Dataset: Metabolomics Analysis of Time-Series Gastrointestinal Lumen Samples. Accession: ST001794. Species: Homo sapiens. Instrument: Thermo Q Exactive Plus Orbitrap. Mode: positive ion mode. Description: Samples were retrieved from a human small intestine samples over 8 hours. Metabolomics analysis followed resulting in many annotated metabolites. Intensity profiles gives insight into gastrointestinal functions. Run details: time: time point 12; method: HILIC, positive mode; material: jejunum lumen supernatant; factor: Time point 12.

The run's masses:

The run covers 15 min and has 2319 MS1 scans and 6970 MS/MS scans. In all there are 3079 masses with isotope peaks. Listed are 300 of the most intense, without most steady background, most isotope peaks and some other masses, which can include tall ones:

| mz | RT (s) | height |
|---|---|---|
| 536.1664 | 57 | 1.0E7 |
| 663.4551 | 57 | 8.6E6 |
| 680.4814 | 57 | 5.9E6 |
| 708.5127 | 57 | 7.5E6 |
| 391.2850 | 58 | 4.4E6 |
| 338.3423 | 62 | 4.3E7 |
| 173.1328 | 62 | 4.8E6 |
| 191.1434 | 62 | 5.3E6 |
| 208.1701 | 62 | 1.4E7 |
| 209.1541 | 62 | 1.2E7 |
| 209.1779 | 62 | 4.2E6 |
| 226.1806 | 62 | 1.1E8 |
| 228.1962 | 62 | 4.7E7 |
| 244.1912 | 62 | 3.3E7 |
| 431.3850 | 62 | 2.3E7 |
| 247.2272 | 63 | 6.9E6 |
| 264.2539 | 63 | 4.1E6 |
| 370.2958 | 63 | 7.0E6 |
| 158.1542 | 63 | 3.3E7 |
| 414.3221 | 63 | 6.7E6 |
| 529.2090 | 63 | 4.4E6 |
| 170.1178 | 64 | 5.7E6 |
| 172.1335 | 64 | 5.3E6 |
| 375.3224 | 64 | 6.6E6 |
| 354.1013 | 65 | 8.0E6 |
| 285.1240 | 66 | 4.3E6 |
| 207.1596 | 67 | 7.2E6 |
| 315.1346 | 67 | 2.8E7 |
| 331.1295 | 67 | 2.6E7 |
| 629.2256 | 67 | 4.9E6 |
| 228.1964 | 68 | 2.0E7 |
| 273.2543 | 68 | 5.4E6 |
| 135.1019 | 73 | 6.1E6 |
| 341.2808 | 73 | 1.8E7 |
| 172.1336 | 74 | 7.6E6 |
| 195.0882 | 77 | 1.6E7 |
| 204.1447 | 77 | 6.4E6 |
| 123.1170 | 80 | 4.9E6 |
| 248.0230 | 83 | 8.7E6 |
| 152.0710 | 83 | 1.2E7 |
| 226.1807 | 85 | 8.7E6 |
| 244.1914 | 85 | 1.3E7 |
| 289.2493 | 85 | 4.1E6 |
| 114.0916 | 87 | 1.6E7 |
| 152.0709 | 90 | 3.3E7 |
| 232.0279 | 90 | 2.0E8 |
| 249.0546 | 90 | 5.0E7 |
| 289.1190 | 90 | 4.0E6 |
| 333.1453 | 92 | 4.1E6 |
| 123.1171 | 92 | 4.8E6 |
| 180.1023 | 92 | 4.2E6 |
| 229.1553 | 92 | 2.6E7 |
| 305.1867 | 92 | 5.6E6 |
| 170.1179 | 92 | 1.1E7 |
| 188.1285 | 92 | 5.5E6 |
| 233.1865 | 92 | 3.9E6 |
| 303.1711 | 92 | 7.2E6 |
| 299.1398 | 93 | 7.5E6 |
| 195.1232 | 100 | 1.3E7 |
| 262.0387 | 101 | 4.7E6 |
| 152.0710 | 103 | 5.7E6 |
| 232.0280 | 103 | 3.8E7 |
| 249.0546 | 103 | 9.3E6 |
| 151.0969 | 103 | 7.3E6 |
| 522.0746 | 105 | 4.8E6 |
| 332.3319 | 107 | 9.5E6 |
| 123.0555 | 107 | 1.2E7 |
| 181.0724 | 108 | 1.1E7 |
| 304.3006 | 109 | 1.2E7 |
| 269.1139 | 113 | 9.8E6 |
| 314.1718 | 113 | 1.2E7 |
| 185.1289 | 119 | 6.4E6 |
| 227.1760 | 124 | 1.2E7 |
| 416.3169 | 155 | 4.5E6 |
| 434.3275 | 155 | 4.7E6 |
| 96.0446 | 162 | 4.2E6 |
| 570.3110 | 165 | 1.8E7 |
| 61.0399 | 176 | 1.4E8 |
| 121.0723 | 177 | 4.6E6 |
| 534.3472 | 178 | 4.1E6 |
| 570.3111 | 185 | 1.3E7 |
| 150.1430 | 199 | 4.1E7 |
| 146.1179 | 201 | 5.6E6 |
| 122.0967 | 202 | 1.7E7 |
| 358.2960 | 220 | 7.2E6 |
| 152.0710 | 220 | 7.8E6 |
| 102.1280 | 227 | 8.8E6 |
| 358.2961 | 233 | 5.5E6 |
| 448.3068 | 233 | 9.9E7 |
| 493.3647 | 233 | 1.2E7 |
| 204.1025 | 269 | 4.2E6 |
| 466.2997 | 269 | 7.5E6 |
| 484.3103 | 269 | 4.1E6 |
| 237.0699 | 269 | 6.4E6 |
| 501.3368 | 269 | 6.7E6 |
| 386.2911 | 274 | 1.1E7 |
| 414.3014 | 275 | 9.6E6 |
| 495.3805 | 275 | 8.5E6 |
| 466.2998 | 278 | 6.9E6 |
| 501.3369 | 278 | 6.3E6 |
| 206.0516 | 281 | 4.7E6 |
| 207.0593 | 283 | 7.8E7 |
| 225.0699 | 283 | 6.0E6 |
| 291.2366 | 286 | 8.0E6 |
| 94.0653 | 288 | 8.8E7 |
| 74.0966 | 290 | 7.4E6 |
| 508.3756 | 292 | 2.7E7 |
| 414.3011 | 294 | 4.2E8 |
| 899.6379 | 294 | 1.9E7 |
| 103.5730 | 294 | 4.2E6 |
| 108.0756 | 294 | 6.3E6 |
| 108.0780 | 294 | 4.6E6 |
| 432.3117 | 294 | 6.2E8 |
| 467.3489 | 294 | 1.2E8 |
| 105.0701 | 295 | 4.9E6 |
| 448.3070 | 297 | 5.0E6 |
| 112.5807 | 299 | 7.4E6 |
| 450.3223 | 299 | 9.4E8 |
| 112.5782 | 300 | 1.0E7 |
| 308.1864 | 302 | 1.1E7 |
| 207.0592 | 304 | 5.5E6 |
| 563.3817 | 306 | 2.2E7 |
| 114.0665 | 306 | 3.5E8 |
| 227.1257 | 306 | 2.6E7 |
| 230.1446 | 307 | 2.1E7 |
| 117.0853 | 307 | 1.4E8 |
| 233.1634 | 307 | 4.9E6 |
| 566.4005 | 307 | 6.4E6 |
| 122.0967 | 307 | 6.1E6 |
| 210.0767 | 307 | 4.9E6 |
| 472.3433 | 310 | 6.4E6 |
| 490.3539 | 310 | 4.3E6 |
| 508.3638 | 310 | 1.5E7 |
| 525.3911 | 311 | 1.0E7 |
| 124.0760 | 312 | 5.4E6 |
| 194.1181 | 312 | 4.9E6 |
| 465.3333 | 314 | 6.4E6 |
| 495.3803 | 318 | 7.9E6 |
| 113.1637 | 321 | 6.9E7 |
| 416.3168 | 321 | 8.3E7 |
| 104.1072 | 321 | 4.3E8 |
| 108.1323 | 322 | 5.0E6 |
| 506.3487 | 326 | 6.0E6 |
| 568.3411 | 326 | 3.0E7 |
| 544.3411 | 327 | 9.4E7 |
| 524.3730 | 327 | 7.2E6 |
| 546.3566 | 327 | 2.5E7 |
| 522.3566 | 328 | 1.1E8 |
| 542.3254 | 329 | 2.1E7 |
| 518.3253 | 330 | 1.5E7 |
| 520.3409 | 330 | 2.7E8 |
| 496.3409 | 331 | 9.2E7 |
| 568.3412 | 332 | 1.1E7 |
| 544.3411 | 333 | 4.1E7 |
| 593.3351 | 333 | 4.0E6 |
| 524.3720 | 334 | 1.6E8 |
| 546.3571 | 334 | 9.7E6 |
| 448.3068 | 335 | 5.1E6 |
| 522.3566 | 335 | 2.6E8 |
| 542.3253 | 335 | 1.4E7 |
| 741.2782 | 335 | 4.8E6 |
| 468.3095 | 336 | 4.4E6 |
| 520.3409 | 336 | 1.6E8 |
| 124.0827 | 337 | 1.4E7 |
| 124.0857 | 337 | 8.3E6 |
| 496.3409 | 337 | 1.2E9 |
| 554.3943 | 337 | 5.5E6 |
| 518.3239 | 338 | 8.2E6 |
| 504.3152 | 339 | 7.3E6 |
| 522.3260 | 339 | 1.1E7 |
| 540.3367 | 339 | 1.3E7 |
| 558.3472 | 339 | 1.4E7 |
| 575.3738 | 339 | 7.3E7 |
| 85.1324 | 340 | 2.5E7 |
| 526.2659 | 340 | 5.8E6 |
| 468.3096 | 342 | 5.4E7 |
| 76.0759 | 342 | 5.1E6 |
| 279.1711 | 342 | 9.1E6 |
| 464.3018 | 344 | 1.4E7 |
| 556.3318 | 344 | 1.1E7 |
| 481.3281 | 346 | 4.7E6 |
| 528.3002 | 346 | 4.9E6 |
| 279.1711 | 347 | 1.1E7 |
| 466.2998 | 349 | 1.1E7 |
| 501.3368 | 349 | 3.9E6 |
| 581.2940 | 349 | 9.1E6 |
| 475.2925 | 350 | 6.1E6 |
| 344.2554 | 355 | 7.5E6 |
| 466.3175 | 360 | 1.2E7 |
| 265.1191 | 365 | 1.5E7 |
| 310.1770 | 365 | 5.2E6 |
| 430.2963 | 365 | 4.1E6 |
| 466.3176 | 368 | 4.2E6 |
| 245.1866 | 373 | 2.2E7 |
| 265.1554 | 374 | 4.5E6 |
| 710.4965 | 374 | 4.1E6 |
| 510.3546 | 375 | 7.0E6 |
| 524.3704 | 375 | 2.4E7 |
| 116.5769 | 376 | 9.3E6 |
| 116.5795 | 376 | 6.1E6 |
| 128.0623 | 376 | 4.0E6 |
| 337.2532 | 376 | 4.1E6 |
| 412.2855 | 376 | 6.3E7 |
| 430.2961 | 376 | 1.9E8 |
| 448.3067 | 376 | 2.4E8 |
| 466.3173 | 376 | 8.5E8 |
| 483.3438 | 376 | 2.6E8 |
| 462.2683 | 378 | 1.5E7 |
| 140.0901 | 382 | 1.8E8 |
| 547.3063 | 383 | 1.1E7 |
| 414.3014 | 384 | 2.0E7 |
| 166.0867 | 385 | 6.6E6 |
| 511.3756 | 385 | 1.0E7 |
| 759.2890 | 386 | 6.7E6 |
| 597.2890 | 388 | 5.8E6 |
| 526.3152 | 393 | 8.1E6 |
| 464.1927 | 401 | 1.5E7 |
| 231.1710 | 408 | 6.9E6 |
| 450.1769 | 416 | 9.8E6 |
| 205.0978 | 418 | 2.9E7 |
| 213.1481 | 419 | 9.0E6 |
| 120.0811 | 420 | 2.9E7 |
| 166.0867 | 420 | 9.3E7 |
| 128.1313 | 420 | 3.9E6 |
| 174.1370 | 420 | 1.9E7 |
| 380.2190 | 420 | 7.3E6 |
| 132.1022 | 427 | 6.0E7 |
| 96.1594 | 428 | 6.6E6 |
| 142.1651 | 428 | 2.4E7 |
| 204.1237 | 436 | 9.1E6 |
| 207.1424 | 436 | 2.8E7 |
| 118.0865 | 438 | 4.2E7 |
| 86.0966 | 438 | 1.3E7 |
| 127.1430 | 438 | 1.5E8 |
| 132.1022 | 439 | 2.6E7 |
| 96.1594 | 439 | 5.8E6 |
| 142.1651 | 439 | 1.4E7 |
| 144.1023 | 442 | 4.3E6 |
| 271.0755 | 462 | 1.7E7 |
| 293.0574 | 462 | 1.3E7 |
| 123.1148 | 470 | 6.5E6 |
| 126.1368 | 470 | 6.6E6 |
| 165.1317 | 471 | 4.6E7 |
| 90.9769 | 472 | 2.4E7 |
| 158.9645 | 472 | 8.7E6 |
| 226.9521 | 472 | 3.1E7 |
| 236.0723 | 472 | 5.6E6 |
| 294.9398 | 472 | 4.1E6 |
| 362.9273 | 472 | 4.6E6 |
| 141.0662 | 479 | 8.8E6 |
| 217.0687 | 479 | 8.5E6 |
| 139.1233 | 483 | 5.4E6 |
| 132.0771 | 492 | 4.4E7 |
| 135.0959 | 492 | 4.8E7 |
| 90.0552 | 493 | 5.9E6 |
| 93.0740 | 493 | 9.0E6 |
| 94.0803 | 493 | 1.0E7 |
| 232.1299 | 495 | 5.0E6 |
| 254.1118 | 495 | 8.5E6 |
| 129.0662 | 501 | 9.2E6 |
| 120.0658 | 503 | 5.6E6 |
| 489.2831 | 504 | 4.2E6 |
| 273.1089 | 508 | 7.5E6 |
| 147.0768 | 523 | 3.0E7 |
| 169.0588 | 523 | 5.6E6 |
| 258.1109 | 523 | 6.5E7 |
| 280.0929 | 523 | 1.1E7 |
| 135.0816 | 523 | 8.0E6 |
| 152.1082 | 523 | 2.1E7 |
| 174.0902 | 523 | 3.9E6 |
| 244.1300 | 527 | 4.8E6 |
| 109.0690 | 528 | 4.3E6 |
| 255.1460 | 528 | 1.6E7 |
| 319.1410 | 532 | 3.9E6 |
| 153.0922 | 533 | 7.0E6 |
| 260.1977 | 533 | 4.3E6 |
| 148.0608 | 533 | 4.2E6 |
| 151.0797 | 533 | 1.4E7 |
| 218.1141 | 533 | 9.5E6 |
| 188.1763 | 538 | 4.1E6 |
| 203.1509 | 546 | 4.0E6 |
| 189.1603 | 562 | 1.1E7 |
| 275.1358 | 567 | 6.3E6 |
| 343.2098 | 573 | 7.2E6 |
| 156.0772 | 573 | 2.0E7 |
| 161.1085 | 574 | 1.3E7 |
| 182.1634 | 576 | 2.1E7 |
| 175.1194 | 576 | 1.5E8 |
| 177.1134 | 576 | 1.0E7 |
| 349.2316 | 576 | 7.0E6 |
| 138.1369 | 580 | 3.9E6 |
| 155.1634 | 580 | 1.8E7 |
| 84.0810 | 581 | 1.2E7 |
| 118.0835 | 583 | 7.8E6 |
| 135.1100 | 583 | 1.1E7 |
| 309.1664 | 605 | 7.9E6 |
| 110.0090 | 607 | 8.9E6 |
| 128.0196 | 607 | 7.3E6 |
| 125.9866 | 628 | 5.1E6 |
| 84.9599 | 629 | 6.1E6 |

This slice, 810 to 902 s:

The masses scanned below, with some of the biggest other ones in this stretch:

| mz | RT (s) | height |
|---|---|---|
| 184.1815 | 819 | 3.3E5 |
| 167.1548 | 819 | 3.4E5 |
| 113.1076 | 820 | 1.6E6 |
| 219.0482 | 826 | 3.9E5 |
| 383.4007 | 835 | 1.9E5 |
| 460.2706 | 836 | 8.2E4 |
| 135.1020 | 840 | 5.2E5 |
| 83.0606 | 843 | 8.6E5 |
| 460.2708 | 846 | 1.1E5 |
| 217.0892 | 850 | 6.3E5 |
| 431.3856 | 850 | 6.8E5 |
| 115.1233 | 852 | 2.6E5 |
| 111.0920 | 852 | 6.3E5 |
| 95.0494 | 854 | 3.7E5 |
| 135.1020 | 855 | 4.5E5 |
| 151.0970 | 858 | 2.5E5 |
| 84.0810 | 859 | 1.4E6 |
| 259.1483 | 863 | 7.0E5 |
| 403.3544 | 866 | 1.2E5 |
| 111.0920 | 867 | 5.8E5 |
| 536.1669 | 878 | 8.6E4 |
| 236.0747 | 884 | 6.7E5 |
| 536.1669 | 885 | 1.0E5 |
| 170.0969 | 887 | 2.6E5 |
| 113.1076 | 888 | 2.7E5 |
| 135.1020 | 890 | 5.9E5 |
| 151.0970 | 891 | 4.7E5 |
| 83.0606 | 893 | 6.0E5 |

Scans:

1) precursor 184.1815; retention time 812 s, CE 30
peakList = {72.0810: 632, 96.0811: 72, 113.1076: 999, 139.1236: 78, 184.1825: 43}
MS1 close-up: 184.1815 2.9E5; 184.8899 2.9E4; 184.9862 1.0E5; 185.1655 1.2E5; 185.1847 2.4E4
The ion is C10H22N3+.
Annotated peaks:
m/z 72.0810 C4H10N+
m/z 96.0811 C6H10N+ (C4H12N2 lost)
m/z 113.1076 C6H13N2+ (C4H9N lost)
m/z 139.1236 C8H15N2+ (C2H7N lost)
m/z 184.1825 C10H22N3+ (precursor)

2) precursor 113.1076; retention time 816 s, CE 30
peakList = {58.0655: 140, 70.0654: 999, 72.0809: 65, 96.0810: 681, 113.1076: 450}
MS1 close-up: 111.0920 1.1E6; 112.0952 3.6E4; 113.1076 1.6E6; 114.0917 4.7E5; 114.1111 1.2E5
The ion is C6H13N2+.
Annotated peaks:
m/z 58.0655 C3H8N+ (C3H5N lost)
m/z 70.0654 C4H8N+ (C2H5N lost)
m/z 72.0809 C4H10N+ (C2H3N lost)
m/z 96.0810 C6H10N+ (NH3 lost)
m/z 113.1076 C6H13N2+ (precursor)

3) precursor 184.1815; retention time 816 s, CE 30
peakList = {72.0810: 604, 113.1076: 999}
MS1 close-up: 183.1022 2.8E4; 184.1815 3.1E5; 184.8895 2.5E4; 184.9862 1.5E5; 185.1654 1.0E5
The ion is C10H22N3+.
Annotated peaks:
m/z 72.0810 C4H10N+
m/z 113.1076 C6H13N2+ (C4H9N lost)

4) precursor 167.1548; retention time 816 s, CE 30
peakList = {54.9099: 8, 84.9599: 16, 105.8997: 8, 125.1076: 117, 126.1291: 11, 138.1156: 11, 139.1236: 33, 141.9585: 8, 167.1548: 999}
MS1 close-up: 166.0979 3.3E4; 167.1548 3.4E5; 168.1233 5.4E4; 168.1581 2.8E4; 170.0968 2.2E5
The ion is C10H19N2+.
Annotated peaks:
m/z 125.1076 C7H13N2+ (C3H6 lost)
m/z 139.1236 C8H15N2+ (C2H4 lost)
m/z 167.1548 C10H19N2+ (precursor)

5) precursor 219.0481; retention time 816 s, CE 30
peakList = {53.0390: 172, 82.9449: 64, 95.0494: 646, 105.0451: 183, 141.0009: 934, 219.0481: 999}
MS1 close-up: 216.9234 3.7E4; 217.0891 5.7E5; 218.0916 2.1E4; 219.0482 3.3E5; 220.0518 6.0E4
C12H11O2S+; most likely C12H10O2S as [M+H]+. No structure assigned.
Annotated peaks:
m/z 53.0390 C4H5+
m/z 95.0494 C6H7O+
m/z 141.0009 C6H5O2S+ (C6H6 lost)
m/z 219.0481 C12H11O2S+ (precursor)
Structure candidates for C12H10O2S [M+H]+, most likely first:
Diphenylsulfone, O=S(=O)(c1ccccc1)c1ccccc1, p=0.47
not listed, p=0.53

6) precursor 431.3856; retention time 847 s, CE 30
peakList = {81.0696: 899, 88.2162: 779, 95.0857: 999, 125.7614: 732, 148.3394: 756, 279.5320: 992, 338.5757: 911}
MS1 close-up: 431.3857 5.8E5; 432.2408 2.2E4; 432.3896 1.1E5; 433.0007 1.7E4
Ion formula probably C24H51N2O4+. A better scan would help confirm this. Some main peaks are unassigned, so the spectrum may be mixed.

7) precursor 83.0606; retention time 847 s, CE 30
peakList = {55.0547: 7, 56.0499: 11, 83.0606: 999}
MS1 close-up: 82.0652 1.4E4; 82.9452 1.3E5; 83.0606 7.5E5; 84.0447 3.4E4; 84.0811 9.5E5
C4H7N2+; most likely C4H6N2 as [M+H]+. No structure assigned.
Annotated peaks:
m/z 56.0499 C3H6N+ (HCN lost)
m/z 83.0606 C4H7N2+ (precursor)
Structure candidates for C4H6N2 [M+H]+, most likely first:
Fomepizole, Cc1cn[nH]c1, p=0.35
4-methylimidazole, Cc1cnc[nH]1, p=0.05
N-methylpyrazole, Cn1cccn1, p=0.04
5-methyl-1H-pyrazole, Cc1ccn[nH]1, p=0.03
1-Methylimidazole, Cn1ccnc1, p=0.03
not listed, p=0.50

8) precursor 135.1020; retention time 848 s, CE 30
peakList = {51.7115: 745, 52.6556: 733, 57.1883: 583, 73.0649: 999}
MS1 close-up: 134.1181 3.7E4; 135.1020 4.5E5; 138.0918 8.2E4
The ion is C6H15O3+. A better scan would help confirm this. Some main peaks are unassigned, so the spectrum may be mixed.

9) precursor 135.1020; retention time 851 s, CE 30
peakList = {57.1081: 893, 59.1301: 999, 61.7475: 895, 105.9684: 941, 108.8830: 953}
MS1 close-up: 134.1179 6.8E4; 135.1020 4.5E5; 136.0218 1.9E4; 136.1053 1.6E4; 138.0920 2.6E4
The ion is C6H15O3+. A better scan would help confirm this. Some main peaks are unassigned, so the spectrum may be mixed.

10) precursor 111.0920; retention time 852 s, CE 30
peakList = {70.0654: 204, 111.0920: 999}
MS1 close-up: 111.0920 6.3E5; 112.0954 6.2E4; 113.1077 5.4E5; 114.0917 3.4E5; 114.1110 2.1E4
The ion is C6H11N2+. A better scan would help confirm this.
Annotated peaks:
m/z 70.0654 C4H8N+ (C2H3N lost)
m/z 111.0920 C6H11N2+ (precursor)

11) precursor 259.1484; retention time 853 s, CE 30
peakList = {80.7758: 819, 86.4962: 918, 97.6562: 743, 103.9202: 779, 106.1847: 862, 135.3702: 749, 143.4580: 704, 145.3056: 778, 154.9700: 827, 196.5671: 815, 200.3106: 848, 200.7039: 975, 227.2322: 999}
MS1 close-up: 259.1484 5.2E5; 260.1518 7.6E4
Reads as inorganic or metal-containing ion. A better scan would help confirm this.

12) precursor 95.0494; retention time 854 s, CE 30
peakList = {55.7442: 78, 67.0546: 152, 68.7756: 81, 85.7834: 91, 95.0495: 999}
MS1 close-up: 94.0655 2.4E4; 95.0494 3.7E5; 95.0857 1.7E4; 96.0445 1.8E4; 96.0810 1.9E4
The ion is C6H7O+. A better scan would help confirm this.

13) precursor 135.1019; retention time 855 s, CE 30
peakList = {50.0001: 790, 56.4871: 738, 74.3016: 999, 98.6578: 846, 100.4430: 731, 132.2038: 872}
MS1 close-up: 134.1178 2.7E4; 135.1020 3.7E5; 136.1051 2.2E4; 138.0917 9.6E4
Ion formula probably C6H15O3+. A better scan would help confirm this. Some main peaks are unassigned, so the spectrum may be mixed.

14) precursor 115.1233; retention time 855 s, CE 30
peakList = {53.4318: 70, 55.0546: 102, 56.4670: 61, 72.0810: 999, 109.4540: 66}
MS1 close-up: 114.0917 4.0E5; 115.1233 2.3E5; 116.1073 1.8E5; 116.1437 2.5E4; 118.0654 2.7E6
C6H15N2+; most likely C6H14N2 as [M+H]+. No structure assigned.
Annotated peaks:
m/z 55.0546 C4H7+ (C2H8N2 lost)
m/z 72.0810 C4H10N+ (C2H5N lost)

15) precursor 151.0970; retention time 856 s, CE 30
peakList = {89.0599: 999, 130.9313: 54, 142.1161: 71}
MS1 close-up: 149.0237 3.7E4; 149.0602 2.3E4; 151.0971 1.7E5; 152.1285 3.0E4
C6H15O4+; most likely C6H14O4 as [M+H]+. No structure assigned.
Annotated peaks:
m/z 89.0599 C4H9O2+ (C2H6O2 lost)
Structure candidates for C6H14O4 [M+H]+, most likely first:
Triethylene glycol, OCCOCCOCCO, p=0.41
not listed, p=0.59

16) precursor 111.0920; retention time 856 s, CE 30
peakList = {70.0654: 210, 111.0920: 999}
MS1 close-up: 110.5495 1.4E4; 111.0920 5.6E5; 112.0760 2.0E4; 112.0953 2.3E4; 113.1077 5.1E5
The ion is C6H11N2+. A better scan would help confirm this.
Annotated peaks:
m/z 70.0654 C4H8N+ (C2H3N lost)
m/z 111.0920 C6H11N2+ (precursor)

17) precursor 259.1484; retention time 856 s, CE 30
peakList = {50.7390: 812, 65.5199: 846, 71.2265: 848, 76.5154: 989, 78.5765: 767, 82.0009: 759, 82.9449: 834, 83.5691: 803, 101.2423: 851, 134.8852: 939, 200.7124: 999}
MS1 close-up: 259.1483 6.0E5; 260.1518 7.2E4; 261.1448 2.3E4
Reads as inorganic or metal-containing ion. A better scan would help confirm this.

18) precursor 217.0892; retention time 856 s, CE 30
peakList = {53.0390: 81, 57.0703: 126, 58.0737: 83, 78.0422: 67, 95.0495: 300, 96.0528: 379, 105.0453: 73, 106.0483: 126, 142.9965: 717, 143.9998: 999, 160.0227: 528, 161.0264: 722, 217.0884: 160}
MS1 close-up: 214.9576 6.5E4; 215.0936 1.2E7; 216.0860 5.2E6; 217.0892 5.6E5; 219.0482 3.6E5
Probably not a sample metabolite as such: magnesium adduct ion, MgC4H16N3O4Na+.

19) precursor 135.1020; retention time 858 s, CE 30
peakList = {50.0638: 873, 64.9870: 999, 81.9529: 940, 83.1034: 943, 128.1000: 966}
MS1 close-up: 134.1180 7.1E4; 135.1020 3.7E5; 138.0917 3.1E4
Ion formula probably C6H15O3+. Some main peaks are unassigned, so the spectrum may be mixed.

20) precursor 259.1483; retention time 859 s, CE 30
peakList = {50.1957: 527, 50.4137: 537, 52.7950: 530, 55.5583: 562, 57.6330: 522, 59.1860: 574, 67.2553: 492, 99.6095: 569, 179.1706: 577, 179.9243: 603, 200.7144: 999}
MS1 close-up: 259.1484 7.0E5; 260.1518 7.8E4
Reads as inorganic or metal-containing ion. A better scan would help confirm this.

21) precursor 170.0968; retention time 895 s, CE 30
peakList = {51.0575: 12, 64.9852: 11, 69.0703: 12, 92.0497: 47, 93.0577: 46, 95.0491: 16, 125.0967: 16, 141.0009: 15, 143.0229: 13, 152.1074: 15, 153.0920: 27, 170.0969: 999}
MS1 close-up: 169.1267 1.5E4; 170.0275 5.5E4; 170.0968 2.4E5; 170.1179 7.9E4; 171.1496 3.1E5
The ion is C12H12N+.

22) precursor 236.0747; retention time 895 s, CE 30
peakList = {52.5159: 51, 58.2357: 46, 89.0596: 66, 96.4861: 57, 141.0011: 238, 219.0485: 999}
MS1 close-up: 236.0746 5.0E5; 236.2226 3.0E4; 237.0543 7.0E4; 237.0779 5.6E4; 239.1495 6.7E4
The ion is C12H14NO2S+.
Annotated peaks:
m/z 141.0011 C6H5O2S+ (C6H9N lost)
m/z 219.0485 C12H11O2S+ (NH3 lost)

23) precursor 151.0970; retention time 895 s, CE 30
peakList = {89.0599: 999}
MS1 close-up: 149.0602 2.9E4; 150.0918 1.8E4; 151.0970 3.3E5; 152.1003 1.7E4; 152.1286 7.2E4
C6H15O4+; most likely C6H14O4 as [M+H]+. No structure assigned.
Annotated peaks:
m/z 89.0599 C4H9O2+ (C2H6O2 lost)
Structure candidates for C6H14O4 [M+H]+, most likely first:
Triethylene glycol, OCCOCCOCCO, p=0.11
not listed, p=0.89

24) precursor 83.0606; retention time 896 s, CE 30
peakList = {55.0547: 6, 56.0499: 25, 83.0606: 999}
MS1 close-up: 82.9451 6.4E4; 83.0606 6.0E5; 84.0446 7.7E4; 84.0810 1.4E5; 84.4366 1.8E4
C4H7N2+; most likely C4H6N2 as [M+H]+. No structure assigned. A better scan would help confirm this.
Annotated peaks:
m/z 56.0499 C3H6N+ (HCN lost)
m/z 83.0606 C4H7N2+ (precursor)
Structure candidates for C4H6N2 [M+H]+, most likely first:
Fomepizole, Cc1cn[nH]c1, p=0.29
1-Methylimidazole, Cn1ccnc1, p=0.04
4-methylimidazole, Cc1cnc[nH]1, p=0.04
not listed, p=0.63

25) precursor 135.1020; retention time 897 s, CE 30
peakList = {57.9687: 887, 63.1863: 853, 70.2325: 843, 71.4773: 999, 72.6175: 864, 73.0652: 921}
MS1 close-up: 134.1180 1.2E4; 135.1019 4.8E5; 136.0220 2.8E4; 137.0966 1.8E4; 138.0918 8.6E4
The ion is C6H15O3+. A better scan would help confirm this. Some main peaks are unassigned, so the spectrum may be mixed.

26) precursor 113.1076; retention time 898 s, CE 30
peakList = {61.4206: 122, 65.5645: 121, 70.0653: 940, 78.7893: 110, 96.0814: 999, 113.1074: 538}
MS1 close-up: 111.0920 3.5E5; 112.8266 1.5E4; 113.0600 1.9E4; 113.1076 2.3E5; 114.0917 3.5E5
The ion is C6H13N2+.
Annotated peaks:
m/z 70.0653 C4H8N+ (C2H5N lost)
m/z 96.0814 C6H10N+ (NH3 lost)
m/z 113.1074 C6H13N2+ (precursor)
Structure candidates for C6H12N2 [M+H]+, most likely first:
2,4,5-trimethyl-2,3-dihydro-1H-imidazole, CC1=C(C)NC(C)N1, p=0.09
5,6-dimethyl-1,2,3,6-tetrahydropyrazine, CC1=NCCNC1C, p=0.09
1,2,3,6,7,8-hexahydro-1,4-diazocine, C1=NCCNCCC1, p=0.07
1-[(2R)-pyrrolidin-2-yl]ethanimine, CC(=N)C1CCCN1, p=0.03
not listed, p=0.72

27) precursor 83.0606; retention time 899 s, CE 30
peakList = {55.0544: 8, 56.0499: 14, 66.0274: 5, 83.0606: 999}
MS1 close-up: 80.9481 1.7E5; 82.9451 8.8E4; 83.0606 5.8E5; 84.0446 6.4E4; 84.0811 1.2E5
C4H7N2+; most likely C4H6N2 as [M+H]+. No structure assigned.
Annotated peaks:
m/z 56.0499 C3H6N+ (HCN lost)
m/z 83.0606 C4H7N2+ (precursor)
Structure candidates for C4H6N2 [M+H]+, most likely first:
Fomepizole, Cc1cn[nH]c1, p=0.33
4-methylimidazole, Cc1cnc[nH]1, p=0.06
2-Methylimidazole, Cc1ncc[nH]1, p=0.06
not listed, p=0.55

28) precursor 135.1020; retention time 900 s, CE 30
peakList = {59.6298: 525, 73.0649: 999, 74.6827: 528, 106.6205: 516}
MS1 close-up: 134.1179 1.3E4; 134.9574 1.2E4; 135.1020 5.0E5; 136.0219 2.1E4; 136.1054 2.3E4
The ion is C6H15O3+. A better scan would help confirm this. Some main peaks are unassigned, so the spectrum may be mixed.

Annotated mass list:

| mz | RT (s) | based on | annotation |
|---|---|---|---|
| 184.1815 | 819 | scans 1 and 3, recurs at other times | C10H22N3+ (perhaps background, or a peak's tail) |
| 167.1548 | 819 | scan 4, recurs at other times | C10H19N2+ (perhaps background, or a peak's tail) |
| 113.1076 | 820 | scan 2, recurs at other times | C6H13N2+ (perhaps background, or a peak's tail) |
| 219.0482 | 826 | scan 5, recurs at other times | probably C12H10O2S [M+H]+ (perhaps background, or a peak's tail) |
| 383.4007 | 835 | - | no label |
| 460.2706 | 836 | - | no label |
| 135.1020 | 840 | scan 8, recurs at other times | probably C6H15O3+ (the spectrum may be mixed) (perhaps background, or a peak's tail) |
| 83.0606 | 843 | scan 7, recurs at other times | probably C4H6N2 [M+H]+ (perhaps background, or a peak's tail) |
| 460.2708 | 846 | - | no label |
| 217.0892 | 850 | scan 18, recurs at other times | probably a magnesium adduct ion (perhaps background, or a peak's tail) |
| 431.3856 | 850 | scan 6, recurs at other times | tentatively C24H51N2O4+ (the spectrum may be mixed) (perhaps background, or a peak's tail) |
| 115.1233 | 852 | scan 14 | probably C6H14N2 [M+H]+ |
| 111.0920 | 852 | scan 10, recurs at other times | probably C6H11N2+ (perhaps background, or a peak's tail) |
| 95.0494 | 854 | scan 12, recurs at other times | probably C6H7O+ (perhaps background, or a peak's tail) |
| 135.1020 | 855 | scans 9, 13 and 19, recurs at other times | probably C6H15O3+ (the spectrum may be mixed) (perhaps background, or a peak's tail) |
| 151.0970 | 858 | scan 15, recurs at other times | probably C6H14O4 [M+H]+ (perhaps background, or a peak's tail) |
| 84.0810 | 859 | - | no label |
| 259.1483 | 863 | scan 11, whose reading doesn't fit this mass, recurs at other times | no label (perhaps background, or a peak's tail) |
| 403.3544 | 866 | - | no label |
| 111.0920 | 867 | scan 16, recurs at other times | probably C6H11N2+ (perhaps background, or a peak's tail) |
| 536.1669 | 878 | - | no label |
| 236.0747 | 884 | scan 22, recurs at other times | C12H14NO2S+ (perhaps background, or a peak's tail) |
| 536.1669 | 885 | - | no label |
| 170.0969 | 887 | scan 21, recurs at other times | probably C12H12N+ (perhaps background, or a peak's tail) |
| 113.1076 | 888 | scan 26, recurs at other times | C6H13N2+ (perhaps background, or a peak's tail) |
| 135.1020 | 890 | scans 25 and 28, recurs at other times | probably C6H15O3+ (the spectrum may be mixed) (perhaps background, or a peak's tail) |
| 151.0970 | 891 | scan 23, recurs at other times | probably C6H14O4 [M+H]+ (perhaps background, or a peak's tail) |
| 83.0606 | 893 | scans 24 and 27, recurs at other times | probably C4H6N2 [M+H]+ (perhaps background, or a peak's tail) |